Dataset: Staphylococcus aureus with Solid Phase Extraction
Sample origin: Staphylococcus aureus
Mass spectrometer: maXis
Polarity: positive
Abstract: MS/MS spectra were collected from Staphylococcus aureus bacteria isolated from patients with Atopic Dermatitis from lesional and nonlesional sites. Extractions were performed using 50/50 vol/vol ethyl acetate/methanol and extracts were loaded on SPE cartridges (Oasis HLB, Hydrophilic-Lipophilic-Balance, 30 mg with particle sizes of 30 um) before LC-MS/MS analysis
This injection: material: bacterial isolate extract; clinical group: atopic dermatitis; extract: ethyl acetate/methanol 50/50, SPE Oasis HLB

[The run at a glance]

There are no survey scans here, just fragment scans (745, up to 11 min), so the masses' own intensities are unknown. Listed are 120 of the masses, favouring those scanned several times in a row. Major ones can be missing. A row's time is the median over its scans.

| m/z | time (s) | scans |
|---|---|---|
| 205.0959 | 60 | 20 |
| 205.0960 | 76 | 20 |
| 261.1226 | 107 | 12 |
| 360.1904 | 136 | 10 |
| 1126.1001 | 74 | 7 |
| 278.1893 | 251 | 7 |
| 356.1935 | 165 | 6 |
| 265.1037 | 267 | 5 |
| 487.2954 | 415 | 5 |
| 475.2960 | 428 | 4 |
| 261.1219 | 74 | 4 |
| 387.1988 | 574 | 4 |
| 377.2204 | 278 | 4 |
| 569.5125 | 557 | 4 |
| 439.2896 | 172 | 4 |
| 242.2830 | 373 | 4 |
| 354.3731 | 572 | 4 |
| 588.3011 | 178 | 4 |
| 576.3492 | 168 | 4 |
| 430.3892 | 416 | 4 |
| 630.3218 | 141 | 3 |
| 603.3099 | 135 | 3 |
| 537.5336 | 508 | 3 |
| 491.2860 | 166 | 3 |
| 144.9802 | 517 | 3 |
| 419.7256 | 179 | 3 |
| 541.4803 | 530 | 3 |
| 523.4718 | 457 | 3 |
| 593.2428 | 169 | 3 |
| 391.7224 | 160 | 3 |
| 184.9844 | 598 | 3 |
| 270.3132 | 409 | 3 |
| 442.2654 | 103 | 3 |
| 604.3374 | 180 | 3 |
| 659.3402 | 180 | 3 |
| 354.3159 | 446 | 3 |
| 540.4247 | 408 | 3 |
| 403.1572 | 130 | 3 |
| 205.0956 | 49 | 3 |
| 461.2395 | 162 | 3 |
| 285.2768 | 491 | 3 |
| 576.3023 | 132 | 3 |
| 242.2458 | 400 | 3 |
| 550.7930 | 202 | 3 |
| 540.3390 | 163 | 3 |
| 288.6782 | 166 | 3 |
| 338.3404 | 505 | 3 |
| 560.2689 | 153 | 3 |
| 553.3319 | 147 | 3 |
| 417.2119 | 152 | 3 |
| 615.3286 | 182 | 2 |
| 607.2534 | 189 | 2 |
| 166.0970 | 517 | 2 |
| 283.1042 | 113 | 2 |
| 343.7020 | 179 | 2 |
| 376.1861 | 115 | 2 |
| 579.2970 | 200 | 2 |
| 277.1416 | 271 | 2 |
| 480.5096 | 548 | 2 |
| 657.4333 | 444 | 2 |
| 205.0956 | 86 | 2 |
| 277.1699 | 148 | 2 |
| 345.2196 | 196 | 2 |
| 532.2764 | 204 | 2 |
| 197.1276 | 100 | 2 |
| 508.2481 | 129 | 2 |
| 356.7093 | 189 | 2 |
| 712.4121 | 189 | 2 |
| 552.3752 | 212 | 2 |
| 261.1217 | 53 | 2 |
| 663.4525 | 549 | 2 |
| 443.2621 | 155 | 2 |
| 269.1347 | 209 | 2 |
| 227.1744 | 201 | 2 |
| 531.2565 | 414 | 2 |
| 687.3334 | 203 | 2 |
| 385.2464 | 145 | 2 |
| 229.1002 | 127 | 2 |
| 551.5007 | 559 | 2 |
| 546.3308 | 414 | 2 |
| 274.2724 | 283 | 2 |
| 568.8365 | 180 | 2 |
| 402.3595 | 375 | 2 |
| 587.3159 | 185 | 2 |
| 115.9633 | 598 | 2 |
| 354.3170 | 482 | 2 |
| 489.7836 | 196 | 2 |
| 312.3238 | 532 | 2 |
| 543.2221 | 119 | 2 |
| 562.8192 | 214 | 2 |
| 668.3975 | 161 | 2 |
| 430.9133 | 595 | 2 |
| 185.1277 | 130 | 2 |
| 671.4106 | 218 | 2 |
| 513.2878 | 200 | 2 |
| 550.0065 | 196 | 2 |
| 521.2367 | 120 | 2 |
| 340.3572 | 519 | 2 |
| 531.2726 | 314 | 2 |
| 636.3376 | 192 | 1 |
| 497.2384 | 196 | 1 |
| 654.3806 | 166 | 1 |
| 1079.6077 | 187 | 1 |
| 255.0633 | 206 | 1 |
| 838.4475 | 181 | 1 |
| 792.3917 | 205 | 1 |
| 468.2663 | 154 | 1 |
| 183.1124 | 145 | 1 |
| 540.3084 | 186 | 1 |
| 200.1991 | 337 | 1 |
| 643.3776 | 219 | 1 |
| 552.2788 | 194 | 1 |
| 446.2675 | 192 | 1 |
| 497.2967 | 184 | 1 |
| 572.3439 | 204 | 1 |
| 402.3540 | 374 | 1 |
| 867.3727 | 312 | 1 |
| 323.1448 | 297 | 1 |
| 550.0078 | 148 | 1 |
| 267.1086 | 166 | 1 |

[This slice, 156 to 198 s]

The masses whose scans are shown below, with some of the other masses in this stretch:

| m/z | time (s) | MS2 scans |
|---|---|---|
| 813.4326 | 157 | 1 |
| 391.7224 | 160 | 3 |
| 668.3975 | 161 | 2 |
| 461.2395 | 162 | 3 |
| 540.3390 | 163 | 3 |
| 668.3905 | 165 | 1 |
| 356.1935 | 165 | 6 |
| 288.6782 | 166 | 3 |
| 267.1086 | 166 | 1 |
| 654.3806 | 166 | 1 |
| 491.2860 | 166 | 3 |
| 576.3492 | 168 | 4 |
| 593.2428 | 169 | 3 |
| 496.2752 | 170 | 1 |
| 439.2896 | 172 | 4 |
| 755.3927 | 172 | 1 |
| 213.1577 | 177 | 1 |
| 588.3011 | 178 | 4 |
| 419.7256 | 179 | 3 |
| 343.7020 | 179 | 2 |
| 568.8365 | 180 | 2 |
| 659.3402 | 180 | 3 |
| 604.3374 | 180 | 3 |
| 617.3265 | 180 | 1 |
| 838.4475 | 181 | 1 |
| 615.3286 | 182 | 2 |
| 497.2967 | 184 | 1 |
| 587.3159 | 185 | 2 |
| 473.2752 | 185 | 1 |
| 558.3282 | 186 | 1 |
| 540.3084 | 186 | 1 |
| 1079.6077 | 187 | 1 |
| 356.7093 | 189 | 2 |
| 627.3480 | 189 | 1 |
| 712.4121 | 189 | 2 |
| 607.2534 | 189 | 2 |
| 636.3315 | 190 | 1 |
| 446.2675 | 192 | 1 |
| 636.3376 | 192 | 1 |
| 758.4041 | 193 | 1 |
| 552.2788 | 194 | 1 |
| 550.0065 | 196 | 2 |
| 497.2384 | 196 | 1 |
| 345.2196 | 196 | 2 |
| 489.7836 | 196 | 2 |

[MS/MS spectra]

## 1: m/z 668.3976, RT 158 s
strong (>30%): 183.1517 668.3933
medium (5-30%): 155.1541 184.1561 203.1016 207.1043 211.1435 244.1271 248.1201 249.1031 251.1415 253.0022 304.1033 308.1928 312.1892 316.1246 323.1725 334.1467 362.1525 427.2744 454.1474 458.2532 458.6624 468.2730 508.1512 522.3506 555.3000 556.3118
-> Tentative composition C31H54N7O9+. A better scan would help confirm this.
Assigned peaks: 155.1541: C9H19N2+; 211.1435: C11H19N2O2+; 248.1201: C16H14N3+; 249.1031: C16H13N2O+; 251.1415: C18H19O+; 253.0022: C4H5N4O9+; 555.3000: C26H43N4O9+ (C5H11N3 lost); 668.3933: precursor
Ranked candidates for C31H53N7O9 [M+H]+: CCC(C)C(N)C(=O)N1CCCC1C(=O)N1CCCC1C(=O)NC(CC(C)C)C(=O)NC(C(=O)NC(CCC(N)=O)C(=O)O)C(C)O (0.24); other (0.76)

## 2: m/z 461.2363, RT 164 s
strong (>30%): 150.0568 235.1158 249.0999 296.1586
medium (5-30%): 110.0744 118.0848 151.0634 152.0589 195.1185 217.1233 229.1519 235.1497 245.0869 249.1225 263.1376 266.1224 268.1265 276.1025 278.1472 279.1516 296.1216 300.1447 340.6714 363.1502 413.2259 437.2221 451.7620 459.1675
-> Tentative composition C20H37N4O6S+. A better scan would help confirm this.
Assigned peaks: 118.0848: C5H12NO2+; 150.0568: C5H12NO2S+; 195.1185: C12H19S+; 229.1519: C11H21N2O3+; 249.1225: C13H17N2O3+; 263.1376: C14H19N2O3+; 266.1224: C14H20NO2S+ (C6H17N3O4 lost); 268.1265: C12H18N3O4+ (C8H19NO2S lost); 276.1025: C10H18N3O4S+ (C10H19NO2 lost); 278.1472: C14H20N3O3+; 296.1216: C13H18N3O5+; 296.1586: C14H22N3O4+ (C6H15NO2S lost); 363.1502: C17H23N4O3S+
Ranked candidates for C20H36N4O6S [M+H]+: CCC(C)C(NC(=O)C1CCCN1C(=O)C(CCSC)NC(=O)C(N)C(C)O)C(=O)O (in silico) (0.07); CSCCC(NC(=O)C(N)C(C)O)C(=O)N1CCCC1C(=O)NC(CC(C)C)C(=O)O (in silico) (0.03); other (0.90)

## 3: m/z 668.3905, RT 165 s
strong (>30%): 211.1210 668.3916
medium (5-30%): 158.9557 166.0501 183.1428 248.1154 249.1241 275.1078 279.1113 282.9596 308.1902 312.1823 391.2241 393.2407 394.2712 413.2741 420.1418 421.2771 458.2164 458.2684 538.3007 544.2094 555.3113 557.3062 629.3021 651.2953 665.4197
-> Tentative composition C31H54N7O9+. A better scan would help confirm this.
Assigned peaks: 166.0501: C8H8NO3+; 211.1210: C14H15N2+; 279.1113: C17H15N2O2+; 308.1902: C11H26N5O5+; 420.1418: C13H22N7O9+; 458.2164: C20H32N3O9+; 557.3062: C28H41N6O6+; 668.3916: precursor
Ranked candidates for C31H53N7O9 [M+H]+: CCC(C)C(N)C(=O)N1CCCC1C(=O)N1CCCC1C(=O)NC(CC(C)C)C(=O)NC(C(=O)NC(CCC(N)=O)C(=O)O)C(C)O (0.20); other (0.80)

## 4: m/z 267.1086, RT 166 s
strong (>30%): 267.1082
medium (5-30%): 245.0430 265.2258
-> Ion formula C14H16N2NaO2+; adduct and structure open. This ion alone may not settle the call.

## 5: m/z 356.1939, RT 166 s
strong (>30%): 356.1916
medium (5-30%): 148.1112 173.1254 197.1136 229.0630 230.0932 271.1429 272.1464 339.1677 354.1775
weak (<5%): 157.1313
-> Mass differences fit NH3 to 339.1677. No confident formula. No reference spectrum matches.

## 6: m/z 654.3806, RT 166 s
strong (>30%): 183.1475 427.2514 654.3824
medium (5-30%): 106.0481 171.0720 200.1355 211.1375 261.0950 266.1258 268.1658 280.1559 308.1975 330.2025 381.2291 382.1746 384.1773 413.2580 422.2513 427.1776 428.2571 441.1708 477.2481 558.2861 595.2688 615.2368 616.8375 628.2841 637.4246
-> Tentative composition C30H52N7O9+.
Assigned peaks: 183.1475: C10H19N2O+; 382.1746: C16H24N5O6+; 384.1773: C17H26N3O7+; 427.1776: C18H27N4O8+; 441.1708: C17H25N6O8+; 654.3824: precursor
Ranked candidates for C30H51N7O9 [M+H]+: CCC(C)C(NC(=O)C(N)CC(N)=O)C(=O)N1CCCC1C(=O)N1CCCC1C(=O)NC(CC(C)C)C(=O)NC(C(=O)O)C(C)O (0.19); CC(C)CC(NC(=O)C1CCCN1C(=O)C1CCCN1C(=O)C(CC(C)C)NC(=O)C(N)CC(N)=O)C(=O)NC(C(=O)O)C(C)O (0.09); CC(C)CC(N)C(=O)NC(CC(N)=O)C(=O)N1CCCC1C(=O)N1CCCC1C(=O)NC(CC(C)C)C(=O)NC(C(=O)O)C(C)O (in silico) (0.03); other (0.69)

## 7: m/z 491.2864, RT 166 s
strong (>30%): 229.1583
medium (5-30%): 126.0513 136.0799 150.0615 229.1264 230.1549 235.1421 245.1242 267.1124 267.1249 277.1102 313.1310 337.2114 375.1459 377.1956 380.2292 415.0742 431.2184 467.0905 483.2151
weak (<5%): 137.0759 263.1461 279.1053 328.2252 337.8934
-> C25H39N4O6+; most likely C25H38N4O6 as [M+H]+. No structure assigned. A better scan would help confirm this.
Assigned peaks: 229.1264: C9H17N4O3+; 229.1583: C16H21O+; 230.1549: C15H20NO+; 235.1421: C13H19N2O2+; 245.1242: C9H17N4O4+; 267.1124: C16H15N2O2+; 267.1249: C15H15N4O+; 277.1102: C9H17N4O6+; 431.2184: C23H31N2O6+ (C2H8N2 lost)
Ranked candidates for C25H38N4O6 [M+H]+: tyrosyl-l-valyl-l-prolyl-l-leucine, CC(C)CC(NC(=O)C1CCCN1C(=O)C(NC(=O)C(N)Cc1ccc(O)cc1)C(C)C)C(=O)O (0.25); CCC(C)C(NC(=O)C1CCCN1C(=O)C(NC(=O)C(N)Cc1ccc(O)cc1)C(C)C)C(=O)O (in silico) (0.06); other (0.69)

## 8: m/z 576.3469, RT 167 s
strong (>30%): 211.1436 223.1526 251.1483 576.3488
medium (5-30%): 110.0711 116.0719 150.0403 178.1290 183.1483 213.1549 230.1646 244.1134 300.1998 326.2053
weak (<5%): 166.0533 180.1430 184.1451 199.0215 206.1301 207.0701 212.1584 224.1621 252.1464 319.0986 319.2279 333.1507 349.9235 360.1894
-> Tentative composition C28H46N7O6+.
Assigned peaks: 110.0711: C5H8N3+; 116.0719: C5H10NO2+; 178.1290: C5H16N5O2+; 180.1430: C5H18N5O2+; 183.1483: C10H19N2O+; 211.1436: C11H19N2O2+; 230.1646: C14H20N3+; 576.3488: precursor
Ranked candidates for C28H45N7O6 [M+H]+: CC(C)CC(N)C(=O)NC(Cc1cnc[nH]1)C(=O)N1CCCC1C(=O)NC(CC(C)C)C(=O)N1CCCC1C(=O)O (in silico) (0.11); CC(C)CC(NC(=O)C1CCCN1C(=O)C(CC(C)C)NC(=O)C(N)Cc1cnc[nH]1)C(=O)N1CCCC1C(=O)O (0.10); other (0.79)

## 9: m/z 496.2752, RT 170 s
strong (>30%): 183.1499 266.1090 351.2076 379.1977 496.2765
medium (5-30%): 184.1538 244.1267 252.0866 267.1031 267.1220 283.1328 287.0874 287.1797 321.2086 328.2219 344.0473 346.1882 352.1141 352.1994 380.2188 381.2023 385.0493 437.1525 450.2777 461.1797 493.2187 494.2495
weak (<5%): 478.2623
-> No confident formula. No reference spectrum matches.

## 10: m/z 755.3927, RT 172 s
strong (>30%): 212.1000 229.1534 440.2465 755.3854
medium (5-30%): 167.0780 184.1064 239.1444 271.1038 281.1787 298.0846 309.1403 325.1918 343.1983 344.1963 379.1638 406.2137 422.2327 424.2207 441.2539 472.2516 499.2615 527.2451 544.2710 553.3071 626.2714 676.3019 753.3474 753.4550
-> C33H55N8O12+; most likely C33H54N8O12 as [M+H]+. No structure assigned. A better scan would help confirm this.
Assigned peaks: 184.1064: C8H14N3O2+; 281.1787: C10H25N4O5+; 755.3854: precursor

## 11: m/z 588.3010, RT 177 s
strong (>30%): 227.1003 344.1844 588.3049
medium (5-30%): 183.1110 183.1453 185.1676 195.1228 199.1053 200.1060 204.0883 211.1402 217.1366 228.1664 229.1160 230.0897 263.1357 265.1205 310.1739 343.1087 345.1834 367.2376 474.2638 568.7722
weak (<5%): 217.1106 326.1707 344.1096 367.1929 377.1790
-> C29H42N5O8+; most likely C29H41N5O8 as [M+H]+. No structure assigned. A better scan would help confirm this.
Assigned peaks: 183.1110: C9H15N2O2+; 200.1060: C13H14NO+; 204.0883: C9H10N5O+; 211.1402: C6H19N4O4+; 265.1205: C18H17O2+; 343.1087: C14H19N2O8+; 344.1844: C20H26NO4+; 377.1790: C18H25N4O5+; 474.2638: C24H36N5O5+ (C5H6O3 lost); 588.3049: precursor

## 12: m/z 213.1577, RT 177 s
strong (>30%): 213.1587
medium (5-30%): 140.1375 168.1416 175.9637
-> C11H20N2O2, seen as [M+H]+; assigned to Brivaracetam, CCCC1CC(=O)N(C(CC)C(N)=O)C1.

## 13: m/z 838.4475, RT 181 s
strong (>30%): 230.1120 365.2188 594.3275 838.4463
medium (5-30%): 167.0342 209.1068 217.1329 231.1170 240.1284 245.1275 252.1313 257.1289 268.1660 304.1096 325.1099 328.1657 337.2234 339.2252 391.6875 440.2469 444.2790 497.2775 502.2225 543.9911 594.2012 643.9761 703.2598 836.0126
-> C41H60N9O10+; most likely C41H59N9O10 as [M+H]+. No structure assigned. A better scan would help confirm this.
Assigned peaks: 209.1068: C14H13N2+; 217.1329: C13H17N2O+; 838.4463: precursor
Ranked candidates for C41H59N9O10 [M+H]+: CCC(C)C(NC(=O)C1CCCN1C(=O)CNC(=O)C1CCCN1C(=O)C(Cc1ccccc1)NC(=O)C1CCCN1)C(=O)N1CCCC1C(=O)NC(CC(N)=O)C(=O)O (0.31); other (0.69)

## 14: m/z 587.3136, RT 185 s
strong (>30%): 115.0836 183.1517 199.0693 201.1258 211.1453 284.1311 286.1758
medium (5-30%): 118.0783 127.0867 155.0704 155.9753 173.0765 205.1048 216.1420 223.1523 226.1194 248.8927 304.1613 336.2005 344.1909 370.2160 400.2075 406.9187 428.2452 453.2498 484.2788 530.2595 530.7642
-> C29H43N6O7+; most likely C29H42N6O7 as [M+H]+. No structure assigned. A better scan would help confirm this.
Assigned peaks: 127.0867: C6H11N2O+; 155.0704: C8H11O3+; 201.1258: C14H17O+; 344.1909: C14H26N5O5+; 370.2160: C26H28NO+; 453.2498: C25H33N4O4+ (C4H10N2O3 lost); 530.2595: C26H36N5O7+ (C3H7N lost)
Ranked candidates for C29H42N6O7 [M+H]+: CC(C)CC(NC(=O)C1CCCN1C(=O)C(Cc1ccccc1)NC(=O)C1CCCN1C(=O)CN)C(=O)NCC(=O)O (in silico) (0.09); CCC(C)C(NC(=O)C1CCCN1C(=O)C(Cc1ccccc1)NC(=O)C1CCCN1C(=O)CN)C(=O)NCC(=O)O (in silico) (0.04); other (0.87)

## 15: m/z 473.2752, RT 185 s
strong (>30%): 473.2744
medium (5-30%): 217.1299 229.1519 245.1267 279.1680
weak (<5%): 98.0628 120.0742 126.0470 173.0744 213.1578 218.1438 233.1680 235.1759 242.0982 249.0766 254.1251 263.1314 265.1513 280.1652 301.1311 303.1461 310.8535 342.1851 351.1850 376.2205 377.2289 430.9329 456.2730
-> C25H37N4O5+; most likely C25H36N4O5 as [M+H]+. No structure assigned. Class: Polypeptides. A better scan would help confirm this.
Assigned peaks: 213.1578: C11H21N2O2+; 217.1299: C8H17N4O3+; 229.1519: C11H21N2O3+; 235.1759: C9H23N4O3+; 242.0982: C18H12N+; 245.1267: C14H17N2O2+; 263.1314: C9H19N4O5+; 280.1652: C14H22N3O3+ (C11H15NO2 lost); 301.1311: C15H17N4O3+ (C10H20O2 lost); 303.1461: C15H19N4O3+ (C10H18O2 lost); 342.1851: C24H24NO+; 376.2205: C20H30N3O4+ (C5H7NO lost); 473.2744: precursor
Ranked candidates for C25H36N4O5 [M+H]+: CCC(C)C(NC(=O)C1CCCN1C(=O)C(Cc1ccccc1)NC(=O)C1CCCN1)C(=O)O (in silico) (0.17); CC(C)CC(NC(=O)C1CCCN1C(=O)C(Cc1ccccc1)NC(=O)C1CCCN1)C(=O)O (in silico) (0.03); other (0.80)

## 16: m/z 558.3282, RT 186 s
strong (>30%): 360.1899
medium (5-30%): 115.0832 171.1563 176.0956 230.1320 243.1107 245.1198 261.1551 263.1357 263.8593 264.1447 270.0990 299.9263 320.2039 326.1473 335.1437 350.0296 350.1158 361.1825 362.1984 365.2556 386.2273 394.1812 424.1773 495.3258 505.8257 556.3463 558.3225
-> Tentatively CC(C)C(N)C(=O)NC(C(=O)N1CCCC1C(=O)N1CCCC1C(=O)NC(Cc1ccccc1)C(=O)O)C(C)C or a related isomer (C29H43N5O6, [M+H]+). Class: Polypeptides. A better scan would help confirm this.
Assigned peaks: 243.1107: C14H15N2O2+; 261.1551: C10H21N4O4+; 361.1825: C18H25N4O4+ (C11H19NO2 lost); 558.3225: precursor

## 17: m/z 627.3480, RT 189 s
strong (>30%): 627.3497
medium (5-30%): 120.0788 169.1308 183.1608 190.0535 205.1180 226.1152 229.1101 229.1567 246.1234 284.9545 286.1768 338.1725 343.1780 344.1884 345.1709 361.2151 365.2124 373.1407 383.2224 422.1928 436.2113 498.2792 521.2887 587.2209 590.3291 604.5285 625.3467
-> C32H47N6O7+; most likely C32H46N6O7 as [M+H]+. No structure assigned. A better scan would help confirm this.
Assigned peaks: 120.0788: C8H10N+; 183.1608: C9H19N4+; 229.1567: C16H21O+; 246.1234: C13H16N3O2+; 373.1407: C19H21N2O6+; 436.2113: C26H30NO5+ (C6H17N5O2 lost); 521.2887: C28H37N6O4+ (C4H10O3 lost)
Ranked candidates for C32H46N6O7 [M+H]+: Isoleucine, L-prolyl-phenylalanyl-prolylglycyl-prolyl-, CCC(C)C(NC(=O)C1CCCN1C(=O)CNC(=O)C1CCCN1C(=O)C(Cc1ccccc1)NC(=O)C1CCCN1)C(=O)O (0.27); other (0.73)

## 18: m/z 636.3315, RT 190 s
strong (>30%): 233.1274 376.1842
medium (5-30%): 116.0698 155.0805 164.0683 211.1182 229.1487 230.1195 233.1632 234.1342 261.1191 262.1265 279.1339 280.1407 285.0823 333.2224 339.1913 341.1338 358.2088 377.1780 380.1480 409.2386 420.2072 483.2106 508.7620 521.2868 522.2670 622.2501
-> C34H46N5O7+; most likely C34H45N5O7 as [M+H]+. No structure assigned. A better scan would help confirm this.
Assigned peaks: 116.0698: C5H10NO2+; 155.0805: C7H11N2O2+; 233.1274: C13H17N2O2+; 233.1632: C14H21N2O+; 261.1191: C9H17N4O5+; 285.0823: C10H13N4O6+; 377.1780: C18H25N4O5+; 420.2072: C21H30N3O6+; 522.2670: C28H36N5O5+ (C6H10O2 lost)

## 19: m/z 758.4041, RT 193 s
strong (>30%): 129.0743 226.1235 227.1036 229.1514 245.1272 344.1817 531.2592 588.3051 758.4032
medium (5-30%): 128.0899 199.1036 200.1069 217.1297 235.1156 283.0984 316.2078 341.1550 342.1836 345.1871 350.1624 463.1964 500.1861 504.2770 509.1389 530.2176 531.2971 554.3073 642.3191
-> C37H56N7O10+; most likely C37H55N7O10 as [M+H]+. No structure assigned. A better scan would help confirm this.
Assigned peaks: 199.1036: C4H15N4O5+; 200.1069: C13H14NO+; 217.1297: C8H17N4O3+; 245.1272: C14H17N2O2+; 758.4032: precursor
Ranked candidates for C37H55N7O10 [M+H]+: CC(NC(=O)C(N)C(C)C)C(=O)N1CCCC1C(=O)NC(Cc1ccccc1)C(=O)N1CCCC1C(=O)NC(CCC(=O)O)C(=O)NC(C(=O)O)C(C)C (in silico) (0.16); other (0.84)

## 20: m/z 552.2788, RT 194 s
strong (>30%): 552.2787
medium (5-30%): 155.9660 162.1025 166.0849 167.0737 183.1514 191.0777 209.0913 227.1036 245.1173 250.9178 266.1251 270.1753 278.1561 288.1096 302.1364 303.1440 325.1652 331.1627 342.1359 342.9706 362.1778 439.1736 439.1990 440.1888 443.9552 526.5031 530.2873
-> C27H39N5NaO6+; most likely C27H39N5O6 as [M+Na]+. No structure assigned. A better scan would help confirm this.
Assigned peaks: 162.1025: C9H12N3+; 245.1173: C15H17O3+; 552.2787: precursor
Ranked candidates for C27H39N5O6 [M+Na]+: CCC(C)C(NC(=O)C1CCCN1C(=O)C(Cc1ccccc1)NC(=O)C1CCCN1C(=O)CN)C(=O)O (0.39); CC(C)CC(NC(=O)C1CCCN1C(=O)C(Cc1ccccc1)NC(=O)C1CCCN1C(=O)CN)C(=O)O (0.09); other (0.52)

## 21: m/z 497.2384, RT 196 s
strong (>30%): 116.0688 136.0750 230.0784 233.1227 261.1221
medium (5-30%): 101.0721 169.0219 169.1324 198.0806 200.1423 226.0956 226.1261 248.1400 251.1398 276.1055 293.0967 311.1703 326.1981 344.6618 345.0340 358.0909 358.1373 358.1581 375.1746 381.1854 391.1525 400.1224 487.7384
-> Low-mass fragments fit 169.0219 C6H5N2O4+, 116.0688 C5H10NO2+, 101.0721 C4H9N2O+. No confident formula. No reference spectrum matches.

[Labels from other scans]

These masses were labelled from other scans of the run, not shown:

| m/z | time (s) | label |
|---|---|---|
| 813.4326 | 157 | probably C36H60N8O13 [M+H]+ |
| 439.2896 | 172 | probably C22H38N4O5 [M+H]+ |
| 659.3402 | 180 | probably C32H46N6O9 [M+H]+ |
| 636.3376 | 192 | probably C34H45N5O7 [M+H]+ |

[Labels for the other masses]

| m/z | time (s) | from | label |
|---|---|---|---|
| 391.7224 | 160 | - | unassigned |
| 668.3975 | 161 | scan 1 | tentatively C31H54N7O9+ |
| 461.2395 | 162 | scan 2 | tentatively C20H37N4O6S+ |
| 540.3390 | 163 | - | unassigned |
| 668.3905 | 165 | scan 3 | tentatively C31H54N7O9+ |
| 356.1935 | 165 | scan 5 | unassigned |
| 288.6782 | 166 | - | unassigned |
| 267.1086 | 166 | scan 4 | probably C14H16N2NaO2+ |
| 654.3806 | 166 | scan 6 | tentatively C30H52N7O9+ |
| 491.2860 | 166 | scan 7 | probably C25H38N4O6 [M+H]+ |
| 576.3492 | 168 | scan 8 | tentatively C28H46N7O6+ |
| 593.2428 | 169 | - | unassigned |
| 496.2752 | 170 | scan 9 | unassigned |
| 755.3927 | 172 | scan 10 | probably C33H54N8O12 [M+H]+ |
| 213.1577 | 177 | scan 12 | likely Brivaracetam, C11H20N2O2 [M+H]+ |
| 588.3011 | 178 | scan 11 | probably C29H41N5O8 [M+H]+ |
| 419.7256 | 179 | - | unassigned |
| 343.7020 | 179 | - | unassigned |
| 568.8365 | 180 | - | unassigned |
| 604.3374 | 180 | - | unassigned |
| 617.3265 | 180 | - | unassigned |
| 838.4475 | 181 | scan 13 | probably C41H59N9O10 [M+H]+ |
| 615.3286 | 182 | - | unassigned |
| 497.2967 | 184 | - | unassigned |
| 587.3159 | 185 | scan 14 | probably C29H42N6O7 [M+H]+ |
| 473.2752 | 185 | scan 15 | probably C25H36N4O5 [M+H]+ |
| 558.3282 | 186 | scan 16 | tentatively CC(C)C(N)C(=O)NC(C(=O)N1CCCC1C(=O)N1CCCC1C(=O)NC(Cc1ccccc1)C(=O)O)C(C)C or an isomer, C29H43N5O6 [M+H]+ |
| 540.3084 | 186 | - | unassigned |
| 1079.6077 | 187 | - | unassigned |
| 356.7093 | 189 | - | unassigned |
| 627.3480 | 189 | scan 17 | probably C32H46N6O7 [M+H]+ |
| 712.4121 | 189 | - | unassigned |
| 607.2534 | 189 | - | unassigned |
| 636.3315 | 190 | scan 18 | probably C34H45N5O7 [M+H]+ |
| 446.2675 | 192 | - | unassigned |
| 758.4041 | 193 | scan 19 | probably C37H55N7O10 [M+H]+ |
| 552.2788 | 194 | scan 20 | probably C27H39N5O6 [M+Na]+ |
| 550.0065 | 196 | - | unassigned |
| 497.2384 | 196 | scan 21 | unassigned |
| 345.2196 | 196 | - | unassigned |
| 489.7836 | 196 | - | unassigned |